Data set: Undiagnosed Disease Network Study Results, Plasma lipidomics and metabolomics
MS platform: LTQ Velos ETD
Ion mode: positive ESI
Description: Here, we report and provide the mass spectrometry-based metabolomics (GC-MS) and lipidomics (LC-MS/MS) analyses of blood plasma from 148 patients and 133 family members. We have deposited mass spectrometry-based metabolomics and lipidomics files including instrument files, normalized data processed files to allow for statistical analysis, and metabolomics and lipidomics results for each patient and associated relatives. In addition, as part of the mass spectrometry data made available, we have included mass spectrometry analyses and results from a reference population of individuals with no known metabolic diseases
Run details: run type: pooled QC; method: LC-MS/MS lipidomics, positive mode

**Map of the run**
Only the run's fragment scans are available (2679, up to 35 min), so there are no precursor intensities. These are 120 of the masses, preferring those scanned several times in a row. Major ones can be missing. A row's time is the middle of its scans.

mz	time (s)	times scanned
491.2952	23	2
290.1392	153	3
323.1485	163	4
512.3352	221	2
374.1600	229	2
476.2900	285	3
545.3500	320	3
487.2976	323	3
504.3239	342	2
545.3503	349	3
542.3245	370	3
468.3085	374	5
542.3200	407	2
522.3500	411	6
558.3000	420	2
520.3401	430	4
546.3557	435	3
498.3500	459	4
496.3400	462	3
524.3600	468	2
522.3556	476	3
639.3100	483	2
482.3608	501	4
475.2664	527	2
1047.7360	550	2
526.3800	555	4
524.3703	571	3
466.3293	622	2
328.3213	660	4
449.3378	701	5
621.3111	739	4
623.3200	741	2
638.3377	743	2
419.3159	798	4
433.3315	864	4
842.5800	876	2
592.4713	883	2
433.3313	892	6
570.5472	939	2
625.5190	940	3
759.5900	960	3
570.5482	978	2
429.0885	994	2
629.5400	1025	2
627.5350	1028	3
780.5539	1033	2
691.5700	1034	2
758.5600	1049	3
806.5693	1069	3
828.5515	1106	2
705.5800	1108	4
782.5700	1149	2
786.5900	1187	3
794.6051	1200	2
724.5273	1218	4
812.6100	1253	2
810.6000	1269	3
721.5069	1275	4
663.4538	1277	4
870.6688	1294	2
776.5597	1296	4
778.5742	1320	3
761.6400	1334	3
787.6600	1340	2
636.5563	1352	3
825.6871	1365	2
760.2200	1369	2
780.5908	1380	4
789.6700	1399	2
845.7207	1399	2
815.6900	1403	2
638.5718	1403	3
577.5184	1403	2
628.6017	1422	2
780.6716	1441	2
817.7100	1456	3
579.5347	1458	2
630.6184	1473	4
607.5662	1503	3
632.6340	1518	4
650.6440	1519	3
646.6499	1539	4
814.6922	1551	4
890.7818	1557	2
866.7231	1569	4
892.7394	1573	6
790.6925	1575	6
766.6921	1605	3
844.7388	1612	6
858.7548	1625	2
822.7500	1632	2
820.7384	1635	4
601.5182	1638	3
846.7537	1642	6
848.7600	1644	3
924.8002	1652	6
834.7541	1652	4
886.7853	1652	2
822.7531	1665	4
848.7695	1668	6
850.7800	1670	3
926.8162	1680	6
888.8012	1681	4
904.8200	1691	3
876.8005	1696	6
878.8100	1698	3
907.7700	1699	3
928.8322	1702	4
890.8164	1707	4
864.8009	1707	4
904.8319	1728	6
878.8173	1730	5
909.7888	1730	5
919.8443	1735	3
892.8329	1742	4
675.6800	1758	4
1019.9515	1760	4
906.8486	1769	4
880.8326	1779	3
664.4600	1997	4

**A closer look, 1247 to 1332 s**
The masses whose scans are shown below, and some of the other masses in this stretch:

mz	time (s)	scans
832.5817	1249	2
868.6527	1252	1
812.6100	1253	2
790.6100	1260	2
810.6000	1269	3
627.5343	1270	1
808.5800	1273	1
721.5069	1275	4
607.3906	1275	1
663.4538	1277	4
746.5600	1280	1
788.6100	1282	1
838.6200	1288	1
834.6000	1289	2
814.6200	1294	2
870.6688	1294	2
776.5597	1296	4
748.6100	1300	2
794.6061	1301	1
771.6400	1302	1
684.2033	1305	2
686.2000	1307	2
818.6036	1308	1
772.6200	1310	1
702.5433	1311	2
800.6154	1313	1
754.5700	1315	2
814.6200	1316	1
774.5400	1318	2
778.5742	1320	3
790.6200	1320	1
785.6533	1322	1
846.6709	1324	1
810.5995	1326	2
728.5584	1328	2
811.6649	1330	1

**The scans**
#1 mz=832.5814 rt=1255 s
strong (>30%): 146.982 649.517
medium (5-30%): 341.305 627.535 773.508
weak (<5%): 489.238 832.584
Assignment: Tentatively the lipid PC 38:4 (C46H84NO8P, [M+Na]+).
Peak assignments:
  146.982 = C2H5NaO4P+
  341.305 = C21H41O3+
  773.508 = C43H75NaO8P+ (C3H9N lost)
  832.584 = C46H84NNaO8P+ precursor

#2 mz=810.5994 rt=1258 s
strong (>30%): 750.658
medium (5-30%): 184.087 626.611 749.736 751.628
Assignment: Ion formula probably C46H85NO8P+. A better scan would help confirm this. Some main peaks are unassigned, so the spectrum may be mixed.

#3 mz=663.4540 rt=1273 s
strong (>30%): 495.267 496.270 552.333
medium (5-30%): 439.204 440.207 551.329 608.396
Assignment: [M+H]+ of C42H63O4P, probably Tris(2,4-di-tert-butylphenyl)phosphate, CC(C)(C)c1ccc(OP(=O)(Oc2ccc(C(C)(C)C)cc2C(C)(C)C)Oc2ccc(C(C)(C)C)cc2C(C)(C)C)c(C(C)(C)C)c1.

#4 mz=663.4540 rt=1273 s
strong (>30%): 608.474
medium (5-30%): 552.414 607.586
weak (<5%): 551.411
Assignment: Composition C42H64O4P+; not identified further. A better scan would help confirm this.

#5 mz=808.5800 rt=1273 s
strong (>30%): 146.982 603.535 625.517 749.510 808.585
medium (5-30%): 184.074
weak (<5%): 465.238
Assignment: Ion formula probably C44H84NNaO8P+.
Peak assignments:
  146.982 = C2H5NaO4P+
  749.510 = C41H75NaO8P+ (C3H9N lost)
  808.585 = C44H84NNaO8P+ precursor

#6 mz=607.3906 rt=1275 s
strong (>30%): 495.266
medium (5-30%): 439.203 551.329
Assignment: Likely formula C38H55O4P ([M+H]+, ion C38H56O4P+).
Ranked candidates for C38H55O4P [M+H]+:
  CC(C)(C)c1ccc(OP(=O)(Oc2ccc(C(C)(C)C)cc2C(C)(C)C)Oc2ccc(C(C)(C)C)cc2C(C)(C)C)cc1 (in silico): 0.16
  (2-tert-butylphenyl) bis(2,4-ditert-butylphenyl) phosphate, CC(C)(C)c1ccc(OP(=O)(Oc2ccccc2C(C)(C)C)Oc2ccc(C(C)(C)C)cc2C(C)(C)C)c(C(C)(C)C)c1: 0.04
  none of these: 0.80
Peak assignments:
  439.203 = C26H32O4P+
  495.266 = C30H40O4P+
  551.329 = C34H48O4P+ (C4H8 lost)

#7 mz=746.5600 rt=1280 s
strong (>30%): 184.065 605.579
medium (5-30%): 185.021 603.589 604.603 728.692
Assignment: Tentative formulas, best first: C41H82NO6P2+, score 0.42. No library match.

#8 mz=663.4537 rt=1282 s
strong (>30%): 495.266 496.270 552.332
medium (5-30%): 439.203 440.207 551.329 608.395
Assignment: Composition C42H64O4P+; not identified further. A better scan would help confirm this.

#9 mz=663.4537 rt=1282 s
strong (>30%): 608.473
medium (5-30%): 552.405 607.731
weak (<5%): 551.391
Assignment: Composition C42H64O4P+; not identified further. A better scan would help confirm this. Some main peaks are unassigned, so the spectrum may be mixed.

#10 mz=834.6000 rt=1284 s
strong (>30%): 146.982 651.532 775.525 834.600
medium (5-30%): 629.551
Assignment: Ion formula probably C46H86NNaO8P+. Class: Glycerophospholipids.
Peak assignments:
  146.982 = C2H5NaO4P+
  775.525 = C43H77NaO8P+ (C3H9N lost)
  834.600 = C46H86NNaO8P+ precursor

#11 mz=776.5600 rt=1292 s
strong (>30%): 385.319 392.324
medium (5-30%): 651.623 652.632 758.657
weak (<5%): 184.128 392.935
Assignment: Composition C45H79NO7P+; not identified further. A better scan would help confirm this.

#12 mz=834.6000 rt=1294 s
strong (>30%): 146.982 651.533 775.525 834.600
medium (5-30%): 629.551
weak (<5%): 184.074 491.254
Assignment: Ion formula probably C46H86NNaO8P+.
Peak assignments:
  146.982 = C2H5NaO4P+
  775.525 = C43H77NaO8P+ (C3H9N lost)
  834.600 = C46H86NNaO8P+ precursor

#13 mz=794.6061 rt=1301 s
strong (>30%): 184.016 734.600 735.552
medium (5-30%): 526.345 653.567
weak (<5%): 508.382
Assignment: Tentatively the lipid PC 38:3 (C46H86NO8P, [M+H-H2O]+). A better scan would help confirm this.
Peak assignments:
  184.016 = C7H7NO3P+
  734.600 = C45H83O5P+•

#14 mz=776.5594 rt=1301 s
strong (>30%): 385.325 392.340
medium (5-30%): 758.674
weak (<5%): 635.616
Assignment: Composition C45H79NO7P+; not identified further. A better scan would help confirm this.

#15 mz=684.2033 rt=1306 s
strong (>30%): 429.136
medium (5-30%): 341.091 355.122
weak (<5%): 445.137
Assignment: Reads as siloxane background ion. A better scan would help confirm this.

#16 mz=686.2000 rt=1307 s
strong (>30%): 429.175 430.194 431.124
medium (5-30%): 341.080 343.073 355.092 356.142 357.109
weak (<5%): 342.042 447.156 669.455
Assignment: Reads as siloxane background ion. A better scan would help confirm this.

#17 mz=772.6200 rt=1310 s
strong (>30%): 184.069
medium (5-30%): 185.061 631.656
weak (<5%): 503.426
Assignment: Ion formula probably C44H87NO7P+.

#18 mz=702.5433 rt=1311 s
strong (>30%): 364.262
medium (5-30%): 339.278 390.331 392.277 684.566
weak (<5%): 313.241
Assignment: Ion formula probably C39H77NO7P+. Class: Glycerophospholipids.

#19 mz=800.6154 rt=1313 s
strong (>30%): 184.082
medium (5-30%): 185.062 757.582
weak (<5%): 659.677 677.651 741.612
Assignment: Composition C45H87NO8P+; not identified further. A better scan would help confirm this.

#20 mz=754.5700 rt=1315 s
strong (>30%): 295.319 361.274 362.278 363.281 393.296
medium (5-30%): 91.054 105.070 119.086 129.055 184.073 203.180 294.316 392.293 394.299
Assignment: Low-mass fragments fit 129.055 C6H9O3+, 119.086 C9H11+, 105.070 C8H9+, 91.054 C7H7+. No confident formula. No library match.

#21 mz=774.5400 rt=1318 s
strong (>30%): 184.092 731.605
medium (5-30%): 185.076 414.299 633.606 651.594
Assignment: Ion formula probably C43H78NNaO7P+. A better scan would help confirm this. Some main peaks are unassigned, so the spectrum may be mixed.

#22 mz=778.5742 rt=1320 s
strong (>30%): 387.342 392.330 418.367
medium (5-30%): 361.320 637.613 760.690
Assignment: Composition C45H81NO7P+; not identified further. A better scan would help confirm this.
Peak assignments:
  418.367 = C27H48NO2+

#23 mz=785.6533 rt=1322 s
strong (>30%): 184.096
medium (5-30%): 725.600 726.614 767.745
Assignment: Ion formula probably C45H90N2O6P+. A better scan would help confirm this.

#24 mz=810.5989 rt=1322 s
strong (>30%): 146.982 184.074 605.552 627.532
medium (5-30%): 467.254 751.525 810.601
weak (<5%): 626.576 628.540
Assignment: Composition C44H86NNaO8P+; not identified further. A better scan would help confirm this.
Peak assignments:
  146.982 = C2H5NaO4P+
  467.254 = C23H41NaO6P+
  605.552 = C39H73O4+
  751.525 = C41H77NaO8P+ (C3H9N lost)
  810.601 = C44H86NNaO8P+ precursor

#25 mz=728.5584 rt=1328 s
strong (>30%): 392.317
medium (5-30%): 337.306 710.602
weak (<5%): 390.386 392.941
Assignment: Ion formula probably C41H79NO7P+.
Peak assignments:
  392.317 = C24H42NO3+

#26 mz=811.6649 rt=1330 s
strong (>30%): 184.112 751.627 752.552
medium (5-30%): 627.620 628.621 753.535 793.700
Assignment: Likely the lipid SM 42:3;O2 (C47H91N2O6P, [M+H]+). A better scan would help confirm this.
Peak assignments:
  184.112 = C13H14N+
  751.627 = C45H86NO5P+•

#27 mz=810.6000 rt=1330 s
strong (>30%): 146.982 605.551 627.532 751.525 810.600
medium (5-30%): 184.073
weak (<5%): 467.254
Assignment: Ion formula probably C44H86NNaO8P+. A better scan would help confirm this.
Peak assignments:
  146.982 = C2H5NaO4P+
  751.525 = C41H77NaO8P+ (C3H9N lost)
  810.600 = C44H86NNaO8P+ precursor

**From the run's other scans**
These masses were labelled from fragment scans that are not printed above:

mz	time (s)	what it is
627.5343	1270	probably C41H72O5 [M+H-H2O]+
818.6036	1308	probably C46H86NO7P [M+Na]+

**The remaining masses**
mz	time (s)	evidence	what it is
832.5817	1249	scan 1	tentatively PC 38:4, C46H84NO8P [M+Na]+
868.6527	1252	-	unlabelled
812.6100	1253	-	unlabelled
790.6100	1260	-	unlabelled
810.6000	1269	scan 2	tentatively C46H85NO8P+ (the spectrum may be mixed)
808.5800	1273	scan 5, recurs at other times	tentatively C44H84NNaO8P+ (perhaps background, or a peak's tail)
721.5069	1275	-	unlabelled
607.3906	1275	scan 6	probably C38H55O4P [M+H]+
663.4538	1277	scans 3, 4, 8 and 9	likely Tris(2,4-di-tert-butylphenyl)phosphate, C42H63O4P [M+H]+, usually a lab contaminant
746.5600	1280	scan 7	unlabelled
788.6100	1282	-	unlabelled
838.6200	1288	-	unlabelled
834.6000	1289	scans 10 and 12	tentatively C46H86NNaO8P+
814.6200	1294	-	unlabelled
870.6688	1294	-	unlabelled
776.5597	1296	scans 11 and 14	probably C45H79NO7P+
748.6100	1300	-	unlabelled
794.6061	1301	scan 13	tentatively PC 38:3, C46H86NO8P [M+H-H2O]+
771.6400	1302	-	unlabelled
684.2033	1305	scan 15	probably a siloxane background ion
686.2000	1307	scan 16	probably a siloxane background ion
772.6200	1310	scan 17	tentatively C44H87NO7P+
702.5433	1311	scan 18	tentatively C39H77NO7P+
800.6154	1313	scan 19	probably C45H87NO8P+
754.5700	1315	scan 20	unlabelled
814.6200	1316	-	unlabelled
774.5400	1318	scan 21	tentatively C43H78NNaO7P+ (the spectrum may be mixed)
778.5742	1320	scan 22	probably C45H81NO7P+
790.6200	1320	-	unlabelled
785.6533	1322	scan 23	tentatively C45H90N2O6P+
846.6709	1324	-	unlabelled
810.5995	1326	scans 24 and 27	probably C44H86NNaO8P+
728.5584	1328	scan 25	tentatively C41H79NO7P+
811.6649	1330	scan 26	likely SM 42:3;O2, C47H91N2O6P [M+H]+